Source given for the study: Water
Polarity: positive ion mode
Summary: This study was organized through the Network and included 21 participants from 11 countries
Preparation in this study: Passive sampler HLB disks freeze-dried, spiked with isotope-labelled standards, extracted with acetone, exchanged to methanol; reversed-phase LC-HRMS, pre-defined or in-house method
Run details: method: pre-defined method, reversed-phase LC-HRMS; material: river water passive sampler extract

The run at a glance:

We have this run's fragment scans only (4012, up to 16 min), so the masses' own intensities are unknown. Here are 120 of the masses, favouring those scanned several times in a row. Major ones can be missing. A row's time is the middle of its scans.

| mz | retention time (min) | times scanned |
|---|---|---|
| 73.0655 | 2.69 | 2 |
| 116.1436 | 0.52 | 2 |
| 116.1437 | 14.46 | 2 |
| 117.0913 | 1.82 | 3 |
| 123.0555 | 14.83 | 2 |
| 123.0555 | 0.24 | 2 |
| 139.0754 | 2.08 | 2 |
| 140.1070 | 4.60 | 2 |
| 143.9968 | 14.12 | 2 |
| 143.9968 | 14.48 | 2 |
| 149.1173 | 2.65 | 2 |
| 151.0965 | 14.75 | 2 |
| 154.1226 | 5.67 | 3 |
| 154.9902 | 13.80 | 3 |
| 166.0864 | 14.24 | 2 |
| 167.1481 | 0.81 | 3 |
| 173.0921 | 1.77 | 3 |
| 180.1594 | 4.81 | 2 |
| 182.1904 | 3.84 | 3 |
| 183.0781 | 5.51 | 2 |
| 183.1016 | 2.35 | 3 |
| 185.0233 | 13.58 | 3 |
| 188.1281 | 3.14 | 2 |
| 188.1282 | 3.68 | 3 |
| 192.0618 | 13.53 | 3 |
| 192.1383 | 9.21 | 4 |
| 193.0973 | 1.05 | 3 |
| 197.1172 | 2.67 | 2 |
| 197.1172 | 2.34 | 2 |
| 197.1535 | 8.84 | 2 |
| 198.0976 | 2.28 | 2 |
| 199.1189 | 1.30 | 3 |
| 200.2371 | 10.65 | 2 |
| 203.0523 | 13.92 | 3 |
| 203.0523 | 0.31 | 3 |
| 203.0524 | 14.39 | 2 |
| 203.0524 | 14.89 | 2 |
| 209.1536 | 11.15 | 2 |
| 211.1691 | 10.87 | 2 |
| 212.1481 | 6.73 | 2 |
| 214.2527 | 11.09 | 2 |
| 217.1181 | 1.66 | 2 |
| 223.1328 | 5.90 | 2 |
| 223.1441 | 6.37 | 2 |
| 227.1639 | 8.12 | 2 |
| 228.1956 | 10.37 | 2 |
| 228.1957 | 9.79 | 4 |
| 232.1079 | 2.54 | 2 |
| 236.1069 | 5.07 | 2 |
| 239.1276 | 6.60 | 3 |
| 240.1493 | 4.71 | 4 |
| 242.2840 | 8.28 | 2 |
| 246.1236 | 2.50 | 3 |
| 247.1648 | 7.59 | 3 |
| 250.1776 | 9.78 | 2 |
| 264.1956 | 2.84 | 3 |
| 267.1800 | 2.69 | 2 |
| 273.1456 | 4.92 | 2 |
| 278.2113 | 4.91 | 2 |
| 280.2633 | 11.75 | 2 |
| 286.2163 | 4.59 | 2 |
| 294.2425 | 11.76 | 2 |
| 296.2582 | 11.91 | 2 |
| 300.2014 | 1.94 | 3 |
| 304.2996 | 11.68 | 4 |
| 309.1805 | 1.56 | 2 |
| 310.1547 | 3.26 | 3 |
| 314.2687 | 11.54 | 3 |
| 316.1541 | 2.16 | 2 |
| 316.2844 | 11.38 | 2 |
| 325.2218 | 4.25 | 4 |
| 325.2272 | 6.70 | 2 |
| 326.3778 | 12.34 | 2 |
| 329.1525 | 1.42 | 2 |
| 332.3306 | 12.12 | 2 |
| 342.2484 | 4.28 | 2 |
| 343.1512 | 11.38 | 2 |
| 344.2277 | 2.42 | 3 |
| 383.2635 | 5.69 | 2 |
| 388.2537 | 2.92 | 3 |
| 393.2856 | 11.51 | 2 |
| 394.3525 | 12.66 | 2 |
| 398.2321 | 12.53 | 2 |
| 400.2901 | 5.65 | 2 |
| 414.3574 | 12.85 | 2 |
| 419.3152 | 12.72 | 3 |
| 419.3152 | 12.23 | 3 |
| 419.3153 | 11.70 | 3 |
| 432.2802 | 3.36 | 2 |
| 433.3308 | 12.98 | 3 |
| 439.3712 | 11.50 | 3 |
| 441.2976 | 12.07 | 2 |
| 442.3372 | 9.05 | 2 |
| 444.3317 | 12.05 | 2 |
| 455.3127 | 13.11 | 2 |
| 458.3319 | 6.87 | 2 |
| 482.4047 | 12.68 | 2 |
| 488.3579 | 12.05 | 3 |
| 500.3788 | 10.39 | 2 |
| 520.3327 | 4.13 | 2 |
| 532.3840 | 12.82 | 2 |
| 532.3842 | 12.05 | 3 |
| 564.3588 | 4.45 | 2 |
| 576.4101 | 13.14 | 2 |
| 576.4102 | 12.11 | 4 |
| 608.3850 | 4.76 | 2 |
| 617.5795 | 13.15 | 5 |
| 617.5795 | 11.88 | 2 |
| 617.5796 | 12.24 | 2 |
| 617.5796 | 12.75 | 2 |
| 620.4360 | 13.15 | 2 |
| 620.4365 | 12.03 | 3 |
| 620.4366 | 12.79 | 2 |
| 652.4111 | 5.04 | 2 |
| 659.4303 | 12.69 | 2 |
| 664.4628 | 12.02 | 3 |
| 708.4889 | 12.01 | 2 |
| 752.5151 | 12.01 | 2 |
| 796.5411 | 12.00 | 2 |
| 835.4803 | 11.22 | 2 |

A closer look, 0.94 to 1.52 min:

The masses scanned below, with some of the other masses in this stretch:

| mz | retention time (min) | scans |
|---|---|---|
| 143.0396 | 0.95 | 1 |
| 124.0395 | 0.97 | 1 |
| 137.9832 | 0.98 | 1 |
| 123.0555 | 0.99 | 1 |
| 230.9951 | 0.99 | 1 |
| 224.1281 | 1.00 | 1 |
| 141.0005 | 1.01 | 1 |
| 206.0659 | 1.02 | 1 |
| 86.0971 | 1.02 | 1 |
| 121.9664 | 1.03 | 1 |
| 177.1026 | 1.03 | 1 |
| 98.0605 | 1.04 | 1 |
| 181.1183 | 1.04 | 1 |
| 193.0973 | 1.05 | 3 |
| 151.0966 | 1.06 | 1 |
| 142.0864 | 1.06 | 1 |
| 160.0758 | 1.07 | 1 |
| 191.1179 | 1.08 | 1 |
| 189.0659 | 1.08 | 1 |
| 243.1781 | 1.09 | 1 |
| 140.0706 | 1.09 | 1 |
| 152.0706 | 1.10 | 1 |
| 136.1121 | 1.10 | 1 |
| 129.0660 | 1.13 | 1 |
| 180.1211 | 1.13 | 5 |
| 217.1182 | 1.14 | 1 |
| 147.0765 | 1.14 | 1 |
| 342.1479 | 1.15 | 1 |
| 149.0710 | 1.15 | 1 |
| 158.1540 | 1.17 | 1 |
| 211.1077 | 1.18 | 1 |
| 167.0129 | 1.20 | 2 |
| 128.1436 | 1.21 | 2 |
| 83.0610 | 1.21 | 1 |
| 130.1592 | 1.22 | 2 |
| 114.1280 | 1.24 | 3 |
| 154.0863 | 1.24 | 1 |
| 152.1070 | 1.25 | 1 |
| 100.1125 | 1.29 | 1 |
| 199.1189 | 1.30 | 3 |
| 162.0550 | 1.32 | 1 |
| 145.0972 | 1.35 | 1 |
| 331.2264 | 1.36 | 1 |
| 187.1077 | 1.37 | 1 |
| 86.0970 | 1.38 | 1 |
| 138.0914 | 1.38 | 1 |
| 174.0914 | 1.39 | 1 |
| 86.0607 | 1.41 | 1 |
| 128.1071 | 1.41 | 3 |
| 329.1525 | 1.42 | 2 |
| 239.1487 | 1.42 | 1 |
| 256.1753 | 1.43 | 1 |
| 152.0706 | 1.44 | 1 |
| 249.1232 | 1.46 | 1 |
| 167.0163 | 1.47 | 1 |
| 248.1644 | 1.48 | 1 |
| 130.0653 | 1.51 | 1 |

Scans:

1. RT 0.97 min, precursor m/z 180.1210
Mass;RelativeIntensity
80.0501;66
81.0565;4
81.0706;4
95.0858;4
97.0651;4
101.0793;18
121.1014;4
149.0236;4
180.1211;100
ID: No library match. No confident formula.

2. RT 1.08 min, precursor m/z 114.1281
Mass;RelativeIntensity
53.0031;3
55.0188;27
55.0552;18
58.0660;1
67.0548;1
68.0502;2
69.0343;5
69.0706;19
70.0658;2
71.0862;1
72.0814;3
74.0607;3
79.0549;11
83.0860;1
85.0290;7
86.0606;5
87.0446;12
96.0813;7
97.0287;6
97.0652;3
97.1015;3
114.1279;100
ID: Ion C7H16N+, likely [M+H]+ of C7H15N; structure open.

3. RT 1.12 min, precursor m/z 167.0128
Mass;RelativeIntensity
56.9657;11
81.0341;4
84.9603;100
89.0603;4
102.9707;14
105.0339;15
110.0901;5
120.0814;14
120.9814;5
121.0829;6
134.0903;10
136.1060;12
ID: Reads as inorganic or metal-containing ion.

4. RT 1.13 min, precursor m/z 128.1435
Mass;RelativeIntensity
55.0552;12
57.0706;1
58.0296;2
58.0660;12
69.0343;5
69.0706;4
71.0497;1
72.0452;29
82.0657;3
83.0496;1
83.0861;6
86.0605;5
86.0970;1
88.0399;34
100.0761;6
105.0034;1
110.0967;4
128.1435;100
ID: Best ion formula, uncertain: C8H18N+.

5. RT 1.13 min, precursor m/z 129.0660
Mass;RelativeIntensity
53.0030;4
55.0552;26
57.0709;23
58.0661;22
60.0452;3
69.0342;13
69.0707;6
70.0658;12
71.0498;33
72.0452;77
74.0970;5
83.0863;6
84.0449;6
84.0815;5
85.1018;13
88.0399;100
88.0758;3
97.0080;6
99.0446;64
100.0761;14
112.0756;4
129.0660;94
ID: Ion formula C5H9N2O2+; adduct and structure open.
Fragment ions: m/z 129.0660 precursor; m/z 88.0399 C3H6NO2+ loss of C2H3N; m/z 84.0449 C4H6NO+ loss of CH3NO; m/z 72.0452 C3H6NO+ loss of C2H3NO; m/z 71.0498 C4H7O+ loss of CH2N2O; m/z 70.0658 C4H8N+ loss of CHNO2; m/z 69.0342 C4H5O+ loss of CH4N2O; m/z 58.0661 C3H8N+ loss of C2HNO2; m/z 57.0709 C4H9+ loss of CN2O2; m/z 55.0552 C4H7+ loss of CH2N2O2; m/z 53.0030 C3HO+ loss of C2H8N2O

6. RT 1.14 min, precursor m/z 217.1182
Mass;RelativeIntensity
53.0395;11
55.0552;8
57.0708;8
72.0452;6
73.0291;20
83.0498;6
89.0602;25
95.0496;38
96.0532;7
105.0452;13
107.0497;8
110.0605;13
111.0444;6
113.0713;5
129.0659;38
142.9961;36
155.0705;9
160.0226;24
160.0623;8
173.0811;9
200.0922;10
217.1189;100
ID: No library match. No confident formula. Precursor loses NH3 to 200.0922. Small ions: 173.0811 C8H13O4+, 155.0705 C8H11O3+, 129.0659 C5H9N2O2+, 113.0713 C5H9N2O+, 111.0444 C6H7O2+, 110.0605 C6H8NO+, 95.0496 C6H7O+, 89.0602 C4H9O2+, 83.0498 C5H7O+, 73.0291 C3H5O2+.

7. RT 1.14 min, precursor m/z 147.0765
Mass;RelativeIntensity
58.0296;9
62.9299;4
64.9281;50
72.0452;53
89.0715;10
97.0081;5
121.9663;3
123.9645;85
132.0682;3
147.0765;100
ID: Ion formula C5H11N2O3+; adduct and structure open.

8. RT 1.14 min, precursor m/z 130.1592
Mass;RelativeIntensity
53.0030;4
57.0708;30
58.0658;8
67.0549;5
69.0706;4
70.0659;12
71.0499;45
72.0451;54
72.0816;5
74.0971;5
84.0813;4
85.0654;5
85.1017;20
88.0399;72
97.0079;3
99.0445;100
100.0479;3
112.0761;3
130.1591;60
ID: Best ion formula, uncertain: C8H20N+. A better scan would help confirm this. Much of the strong signal is not assigned to this ion.

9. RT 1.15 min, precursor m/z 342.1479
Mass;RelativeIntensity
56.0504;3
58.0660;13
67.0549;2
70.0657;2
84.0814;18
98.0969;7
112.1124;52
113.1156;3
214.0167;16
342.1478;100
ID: Sulpiride, C15H23N3O4S, [M+H]+, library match (level 2). SMILES CCN1CCCC1CNC(=O)c1cc(S(N)(=O)=O)ccc1OC Regioisomers cannot be ruled out by MS2. Compound class: Benzenoids > Benzene and substituted derivatives.
Fragment ions: m/z 342.1478 precursor; m/z 214.0167 C8H8NO4S+ (*C(=O)c1cc(S(N)(=O)=O)ccc1OC); m/z 112.1124 C7H14N+ (*CC1CCCN1CC); m/z 98.0969 C6H12N+ (*C1CCCN1CC); m/z 84.0814 C5H10N+; m/z 70.0657 C4H8N+ pyrrolinium (proline/pyrrolidine immonium); m/z 67.0549 C5H7+; m/z 58.0660 C3H8N+; m/z 56.0504 C3H6N+

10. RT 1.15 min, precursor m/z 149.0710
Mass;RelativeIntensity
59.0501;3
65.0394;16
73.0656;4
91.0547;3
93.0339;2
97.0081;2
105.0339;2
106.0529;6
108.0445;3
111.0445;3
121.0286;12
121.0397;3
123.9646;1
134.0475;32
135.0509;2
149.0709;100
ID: Ion formula C8H9N2O+; adduct and structure open.
Structure candidates for C8H8N2O [M+H]+, most likely first: 5-methoxybenzimidazole, COc1ccc2nc[nH]c2c1 34%; N-methyl-1,3-benzoxazol-2-amine, CNc1nc2ccccc2o1 14%; none of these 52%
Fragment ions: m/z 149.0709 precursor; m/z 134.0475 C7H6N2O+•; m/z 121.0397 C6H5N2O+ loss of C2H4; m/z 108.0445 C6H6NO+ loss of C2H3N; m/z 106.0529 C6H6N2+•; m/z 105.0339 C7H5O+ loss of CH4N2; m/z 93.0339 C6H5O+ loss of C2H4N2; m/z 91.0547 C7H7+ loss of CH2N2O; m/z 65.0394 C5H5+ loss of C3H4N2O

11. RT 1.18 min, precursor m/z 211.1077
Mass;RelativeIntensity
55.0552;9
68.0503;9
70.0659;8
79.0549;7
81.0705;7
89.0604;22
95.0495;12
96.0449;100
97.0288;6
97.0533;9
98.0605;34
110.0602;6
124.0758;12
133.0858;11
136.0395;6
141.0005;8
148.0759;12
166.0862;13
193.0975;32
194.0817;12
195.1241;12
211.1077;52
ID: Ion formula C10H15N2O3+; adduct and structure open.
Fragment ions: m/z 211.1077 precursor; m/z 194.0817 C10H12NO3+ loss of NH3; m/z 193.0975 C10H13N2O2+ loss of H2O; m/z 166.0862 C9H12NO2+ loss of CH3NO; m/z 148.0759 C9H10NO+ loss of CH5NO2; m/z 136.0395 C7H6NO2+ loss of C3H9NO; m/z 133.0858 C6H13O3+ loss of C4H2N2; m/z 124.0758 C7H10NO+ loss of C3H5NO2; m/z 110.0602 C6H8NO+; m/z 98.0605 C5H8NO+; m/z 97.0288 C5H5O2+; m/z 96.0449 C5H6NO+; m/z 95.0495 C6H7O+; m/z 89.0604 C4H9O2+; m/z 81.0705 C6H9+; m/z 79.0549 C6H7+; m/z 70.0659 C4H8N+; m/z 68.0503 C4H6N+; m/z 55.0552 C4H7+

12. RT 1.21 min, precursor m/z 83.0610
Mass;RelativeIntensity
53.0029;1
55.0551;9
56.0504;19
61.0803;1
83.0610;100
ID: Ion C4H7N2+, likely [M+H]+ of C4H6N2; structure open.
Structure candidates for C4H6N2 [M+H]+, most likely first: Fomepizole, Cc1cn[nH]c1 19%; 4-methylimidazole, Cc1cnc[nH]1 6%; 1-Methylimidazole, Cn1ccnc1 5%; 2-Methylimidazole, Cc1ncc[nH]1 4%; none of these 66%
Fragment ions: m/z 83.0610 precursor; m/z 56.0504 C3H6N+ loss of HCN

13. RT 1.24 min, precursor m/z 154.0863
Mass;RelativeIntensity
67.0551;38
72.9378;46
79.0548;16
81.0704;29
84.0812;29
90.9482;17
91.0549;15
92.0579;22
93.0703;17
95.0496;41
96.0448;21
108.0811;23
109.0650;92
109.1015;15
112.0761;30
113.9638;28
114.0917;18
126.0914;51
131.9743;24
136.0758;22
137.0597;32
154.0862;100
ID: Ion formula C8H12NO2+; adduct and structure open.
Fragment ions: m/z 154.0862 precursor; m/z 137.0597 C8H9O2+ loss of NH3; m/z 136.0758 C8H10NO+ loss of H2O; m/z 126.0914 C7H12NO+ loss of CO; m/z 112.0761 C6H10NO+ loss of C2H2O; m/z 109.0650 C7H9O+ loss of CH3NO; m/z 108.0811 C7H10N+ loss of CH2O2; m/z 96.0448 C5H6NO+ loss of C3H6O; m/z 95.0496 C6H7O+ loss of C2H5NO; m/z 93.0703 C7H9+ loss of CH3NO2; m/z 91.0549 C7H7+ loss of CH5NO2; m/z 84.0812 C5H10N+ loss of C3H2O2; m/z 81.0704 C6H9+ loss of C2H3NO2; m/z 79.0548 C6H7+ loss of C2H5NO2; m/z 67.0551 C5H7+ loss of C3H5NO2

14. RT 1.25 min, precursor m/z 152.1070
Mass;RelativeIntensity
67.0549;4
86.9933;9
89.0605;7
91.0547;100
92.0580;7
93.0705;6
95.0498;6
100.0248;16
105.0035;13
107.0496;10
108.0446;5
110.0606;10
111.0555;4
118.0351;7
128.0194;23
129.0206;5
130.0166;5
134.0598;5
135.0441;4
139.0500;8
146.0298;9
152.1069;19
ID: Ion formula C9H14NO+; adduct and structure open.
Fragment ions: m/z 152.1069 precursor; m/z 110.0606 C6H8NO+ loss of C3H6; m/z 108.0446 C6H6NO+ loss of C3H8; m/z 107.0496 C7H7O+ loss of C2H7N; m/z 95.0498 C6H7O+ loss of C3H7N; m/z 93.0705 C7H9+ loss of C2H5NO; m/z 91.0547 C7H7+ loss of C2H7NO; m/z 67.0549 C5H7+ loss of C4H7NO

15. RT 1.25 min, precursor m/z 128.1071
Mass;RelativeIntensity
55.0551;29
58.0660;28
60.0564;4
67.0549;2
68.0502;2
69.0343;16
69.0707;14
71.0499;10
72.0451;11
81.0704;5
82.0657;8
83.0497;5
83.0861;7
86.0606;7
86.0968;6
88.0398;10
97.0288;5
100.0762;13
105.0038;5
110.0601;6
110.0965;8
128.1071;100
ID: Ion formula C7H14NO+; adduct and structure open.
Fragment ions: m/z 128.1071 precursor; m/z 110.0965 C7H12N+ loss of H2O; m/z 100.0762 C5H10NO+ loss of C2H4; m/z 86.0968 C5H12N+ loss of C2H2O; m/z 86.0606 C4H8NO+ loss of C3H6; m/z 83.0861 C6H11+ loss of CH3NO; m/z 83.0497 C5H7O+ loss of C2H7N; m/z 82.0657 C5H8N+ loss of C2H6O; m/z 81.0704 C6H9+ loss of CH5NO; m/z 72.0451 C3H6NO+ loss of C4H8; m/z 71.0499 C4H7O+ loss of C3H7N; m/z 69.0707 C5H9+ loss of C2H5NO; m/z 69.0343 C4H5O+ loss of C3H9N; m/z 68.0502 C4H6N+ loss of C3H8O; m/z 67.0549 C5H7+ loss of C2H7NO; m/z 58.0660 C3H8N+ loss of C4H6O; m/z 55.0551 C4H7+ loss of C3H7NO

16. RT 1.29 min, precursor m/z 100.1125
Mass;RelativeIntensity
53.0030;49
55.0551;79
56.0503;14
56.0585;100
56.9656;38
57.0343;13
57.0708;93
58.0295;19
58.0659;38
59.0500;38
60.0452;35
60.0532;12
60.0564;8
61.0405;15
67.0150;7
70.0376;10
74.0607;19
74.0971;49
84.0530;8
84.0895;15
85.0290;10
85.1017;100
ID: Ion C6H14N+, likely [M+H]+ of C6H13N; structure open.

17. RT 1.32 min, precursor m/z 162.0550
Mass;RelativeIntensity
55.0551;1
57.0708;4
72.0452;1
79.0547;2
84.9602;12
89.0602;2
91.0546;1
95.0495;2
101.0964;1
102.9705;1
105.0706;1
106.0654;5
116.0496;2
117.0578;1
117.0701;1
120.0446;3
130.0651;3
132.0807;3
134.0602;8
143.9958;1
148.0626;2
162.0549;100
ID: Ion C9H8NO2+, likely [M+H]+ of C9H7NO2; structure open.

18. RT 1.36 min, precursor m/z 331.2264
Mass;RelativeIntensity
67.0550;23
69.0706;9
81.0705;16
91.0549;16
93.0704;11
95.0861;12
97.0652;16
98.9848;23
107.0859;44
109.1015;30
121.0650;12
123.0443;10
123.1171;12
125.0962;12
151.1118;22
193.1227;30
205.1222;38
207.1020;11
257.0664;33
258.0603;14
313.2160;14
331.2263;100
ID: Ion C21H31O3+, likely [M+H]+ of C21H30O3; structure open.
Structure candidates for C21H30O3 [M+H]+, most likely first: 8-Hydroxy-delta-9-THC, CCCCCc1cc(O)c2c(c1)OC(C)(C)C1CC(O)C(C)=CC21 9%; 7-Hydroxycannabidiol, C=C(C)C1CCC(CO)=CC1c1c(O)cc(CCCCC)cc1O 5%; Cannabielsoin, C=C(C)C1CCC(C)(O)C2Oc3cc(CCCCC)cc(O)c3C12 4%; none of these 82%
Fragment ions: m/z 331.2263 precursor; m/z 207.1020 C12H15O3+; m/z 205.1222 C13H17O2+; m/z 193.1227 C12H17O2+; m/z 151.1118 C10H15O+; m/z 125.0962 C8H13O+; m/z 123.1171 C9H15+; m/z 123.0443 C7H7O2+; m/z 121.0650 C8H9O+; m/z 109.1015 C8H13+; m/z 107.0859 C8H11+; m/z 97.0652 C6H9O+; m/z 95.0861 C7H11+; m/z 93.0704 C7H9+; m/z 91.0549 C7H7+; m/z 81.0705 C6H9+; m/z 69.0706 C5H9+; m/z 67.0550 C5H7+

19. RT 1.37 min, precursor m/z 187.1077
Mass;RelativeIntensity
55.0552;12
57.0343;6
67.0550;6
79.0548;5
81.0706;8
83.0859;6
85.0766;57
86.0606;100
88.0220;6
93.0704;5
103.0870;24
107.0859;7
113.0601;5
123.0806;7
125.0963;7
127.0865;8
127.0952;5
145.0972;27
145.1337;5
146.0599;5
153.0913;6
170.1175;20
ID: Ion C8H15N2O3+, likely [M+H]+ of C8H14N2O3; structure open.
Structure candidates for C8H14N2O3 [M+H]+, most likely first: N-[2-(diacetylamino)ethyl]acetamide, CC(=O)NCCN(C(C)=O)C(C)=O 29%; none of these 71%
Fragment ions: m/z 145.0972 C6H13N2O2+ loss of C2H2O; m/z 127.0865 C6H11N2O+ loss of C2H4O2; m/z 113.0601 C6H9O2+ loss of C2H6N2O; m/z 103.0870 C4H11N2O+ loss of C4H4O2; m/z 93.0704 C7H9+ loss of CH6N2O3; m/z 86.0606 C4H8NO+; m/z 85.0766 C4H9N2+; m/z 83.0859 C6H11+; m/z 81.0706 C6H9+; m/z 79.0548 C6H7+; m/z 67.0550 C5H7+; m/z 57.0343 C3H5O+; m/z 55.0552 C4H7+

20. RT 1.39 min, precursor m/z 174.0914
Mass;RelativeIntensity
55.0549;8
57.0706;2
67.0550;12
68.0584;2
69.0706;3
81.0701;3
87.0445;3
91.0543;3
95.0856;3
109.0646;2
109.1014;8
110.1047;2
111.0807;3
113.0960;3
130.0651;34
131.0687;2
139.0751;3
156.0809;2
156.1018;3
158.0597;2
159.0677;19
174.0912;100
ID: Ion formula C11H12NO+; adduct and structure open.
Fragment ions: m/z 174.0912 precursor; m/z 159.0677 C10H9NO+•; m/z 158.0597 C10H8NO+ loss of CH4; m/z 156.0809 C11H10N+ loss of H2O; m/z 130.0651 C9H8N+ loss of C2H4O; m/z 109.0646 C7H9O+ loss of C4H3N; m/z 91.0543 C7H7+ loss of C4H5NO; m/z 81.0701 C6H9+ loss of C5H3NO; m/z 69.0706 C5H9+; m/z 67.0550 C5H7+; m/z 55.0549 C4H7+

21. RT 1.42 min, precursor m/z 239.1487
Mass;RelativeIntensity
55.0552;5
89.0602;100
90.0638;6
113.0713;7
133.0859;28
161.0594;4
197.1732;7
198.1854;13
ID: Tentatively pentaethylene glycol, OCCOCCOCCOCCOCCO or a related isomer (C10H22O6, [M+H]+).
Structure candidates for C10H22O6 [M+H]+, most likely first: pentaethylene glycol, OCCOCCOCCOCCOCCO 45%; none of these 55%
Fragment ions: m/z 133.0859 C6H13O3+; m/z 89.0602 C4H9O2+; m/z 55.0552 C4H7+

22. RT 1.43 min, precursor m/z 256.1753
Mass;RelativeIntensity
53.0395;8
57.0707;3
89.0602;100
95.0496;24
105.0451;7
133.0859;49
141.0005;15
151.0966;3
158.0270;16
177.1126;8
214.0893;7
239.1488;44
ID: Comes out with scan 21, and together they fit one molecule, C10H22O6, as [M+H]+ there and [M+NH4]+ here. [M+NH4]+ of C10H22O6, probably pentaethylene glycol, OCCOCCOCCOCCOCCO. Class: Organooxygen compounds.
Structure candidates for C10H22O6 [M+NH4]+, most likely first: pentaethylene glycol, OCCOCCOCCOCCOCCO 86%; none of these 14%
Fragment ions: m/z 239.1488 C10H23O6+ loss of NH3; m/z 177.1126 C8H17O4+ (*CCOCCOCCOCCO); m/z 133.0859 C6H13O3+ (*CCOCCOCCO); m/z 95.0496 C6H7O+; m/z 89.0602 C4H9O2+ (*CCOCCO); m/z 53.0395 C4H5+

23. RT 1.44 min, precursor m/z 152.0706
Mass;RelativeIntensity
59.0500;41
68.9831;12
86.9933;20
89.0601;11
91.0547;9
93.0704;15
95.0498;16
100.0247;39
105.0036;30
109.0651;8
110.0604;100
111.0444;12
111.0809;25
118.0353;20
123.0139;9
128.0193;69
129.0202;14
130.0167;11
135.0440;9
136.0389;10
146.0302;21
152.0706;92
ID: [M+H]+ of C8H9NO2, probably Acetaminophen, CC(=O)Nc1ccc(O)cc1.

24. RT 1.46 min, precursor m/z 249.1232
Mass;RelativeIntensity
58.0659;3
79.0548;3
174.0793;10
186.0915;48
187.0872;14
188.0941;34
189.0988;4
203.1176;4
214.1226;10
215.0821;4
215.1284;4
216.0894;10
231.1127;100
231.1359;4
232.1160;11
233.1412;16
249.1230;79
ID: Ion formula C13H17N2O3+; adduct and structure open.
Fragment ions: m/z 249.1230 precursor; m/z 231.1127 C13H15N2O2+ loss of H2O; m/z 216.0894 C12H12N2O2+•; m/z 215.0821 C12H11N2O2+; m/z 203.1176 C12H15N2O+ loss of CH2O2; m/z 188.0941 C11H12N2O+•; m/z 187.0872 C11H11N2O+ loss of C2H6O2; m/z 186.0915 C12H12NO+ loss of CH5NO2

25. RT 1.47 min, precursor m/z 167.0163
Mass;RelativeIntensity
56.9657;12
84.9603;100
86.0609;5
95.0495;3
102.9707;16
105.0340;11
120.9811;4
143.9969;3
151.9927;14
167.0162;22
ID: Probably not a sample metabolite as such: calcium adduct ion, CaC2H11N2O2S+.

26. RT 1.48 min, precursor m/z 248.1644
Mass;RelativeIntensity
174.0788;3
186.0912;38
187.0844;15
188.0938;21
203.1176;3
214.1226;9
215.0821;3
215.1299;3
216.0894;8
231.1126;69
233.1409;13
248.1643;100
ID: Ion formula C15H22NO2+; adduct and structure open. A better scan would help confirm this.

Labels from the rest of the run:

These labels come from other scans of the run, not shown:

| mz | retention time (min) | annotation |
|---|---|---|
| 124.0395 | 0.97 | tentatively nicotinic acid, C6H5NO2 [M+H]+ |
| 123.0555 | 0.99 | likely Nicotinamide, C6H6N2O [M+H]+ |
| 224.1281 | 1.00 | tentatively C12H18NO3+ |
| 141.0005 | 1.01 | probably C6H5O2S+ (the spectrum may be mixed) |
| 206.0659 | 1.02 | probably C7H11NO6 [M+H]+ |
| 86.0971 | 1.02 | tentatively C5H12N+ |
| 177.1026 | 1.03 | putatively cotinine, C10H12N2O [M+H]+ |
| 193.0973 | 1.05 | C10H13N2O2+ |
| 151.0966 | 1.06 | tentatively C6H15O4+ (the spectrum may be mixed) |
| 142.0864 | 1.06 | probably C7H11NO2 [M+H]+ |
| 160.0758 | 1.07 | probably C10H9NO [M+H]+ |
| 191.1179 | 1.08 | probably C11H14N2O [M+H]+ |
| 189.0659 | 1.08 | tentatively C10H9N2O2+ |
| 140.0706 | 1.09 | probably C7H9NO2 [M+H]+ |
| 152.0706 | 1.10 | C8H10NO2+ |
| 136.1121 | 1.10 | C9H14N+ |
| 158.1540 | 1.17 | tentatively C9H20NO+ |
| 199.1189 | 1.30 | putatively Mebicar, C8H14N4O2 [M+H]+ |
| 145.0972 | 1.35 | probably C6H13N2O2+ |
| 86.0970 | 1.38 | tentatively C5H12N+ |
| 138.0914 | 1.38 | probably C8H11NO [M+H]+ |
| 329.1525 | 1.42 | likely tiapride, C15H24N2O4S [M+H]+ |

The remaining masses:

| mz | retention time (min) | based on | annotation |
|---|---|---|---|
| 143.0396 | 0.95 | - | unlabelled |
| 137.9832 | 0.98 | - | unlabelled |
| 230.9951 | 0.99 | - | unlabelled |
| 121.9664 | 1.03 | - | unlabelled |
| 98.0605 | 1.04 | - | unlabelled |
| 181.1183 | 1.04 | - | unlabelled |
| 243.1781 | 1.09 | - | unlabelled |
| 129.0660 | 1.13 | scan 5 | C5H9N2O2+ |
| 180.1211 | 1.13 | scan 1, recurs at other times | unlabelled (perhaps background, or a peak's tail) |
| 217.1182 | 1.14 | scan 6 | unlabelled |
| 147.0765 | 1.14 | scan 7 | probably C5H11N2O3+ |
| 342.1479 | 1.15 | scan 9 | putatively Sulpiride, C15H23N3O4S [M+H]+ |
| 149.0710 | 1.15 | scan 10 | C8H9N2O+ |
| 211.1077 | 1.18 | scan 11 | C10H15N2O3+ |
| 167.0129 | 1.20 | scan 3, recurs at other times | probably an inorganic or metal-containing ion (perhaps background, or a peak's tail) |
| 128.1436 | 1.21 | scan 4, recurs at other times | tentatively C8H18N+ (perhaps background, or a peak's tail) |
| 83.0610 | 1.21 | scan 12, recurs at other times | probably C4H6N2 [M+H]+ (perhaps background, or a peak's tail) |
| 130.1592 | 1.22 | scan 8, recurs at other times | tentatively C8H20N+ (the spectrum may be mixed) (perhaps background, or a peak's tail) |
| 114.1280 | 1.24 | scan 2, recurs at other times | probably C7H15N [M+H]+ (perhaps background, or a peak's tail) |
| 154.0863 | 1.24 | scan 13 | C8H12NO2+ |
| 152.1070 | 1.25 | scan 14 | C9H14NO+ |
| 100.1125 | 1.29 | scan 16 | probably C6H13N [M+H]+ |
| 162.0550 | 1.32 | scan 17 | probably C9H7NO2 [M+H]+ |
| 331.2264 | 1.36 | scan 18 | probably C21H30O3 [M+H]+ |
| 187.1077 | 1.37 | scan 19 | probably C8H14N2O3 [M+H]+ |
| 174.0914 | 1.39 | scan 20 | C11H12NO+ |
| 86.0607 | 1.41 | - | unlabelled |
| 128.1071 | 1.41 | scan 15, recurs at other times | C7H14NO+ (perhaps background, or a peak's tail) |
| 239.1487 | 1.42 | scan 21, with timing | probably [M+H]+ of the molecule that gives 256.1753 (likely pentaethylene glycol), usually a lab contaminant |
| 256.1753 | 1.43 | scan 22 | likely pentaethylene glycol, C10H22O6 [M+NH4]+, usually a lab contaminant |
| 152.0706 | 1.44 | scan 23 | likely Acetaminophen, C8H9NO2 [M+H]+ |
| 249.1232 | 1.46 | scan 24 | C13H17N2O3+ |
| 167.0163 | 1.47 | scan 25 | probably a calcium adduct ion |
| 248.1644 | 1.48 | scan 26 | probably C15H22NO2+ |
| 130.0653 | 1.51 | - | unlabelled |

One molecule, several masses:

- At 1.43 min, 2 masses probably come from one molecule, likely pentaethylene glycol (C10H22O6), usually a lab contaminant: 256.1753 [M+NH4]+ and 239.1487 [M+H]+.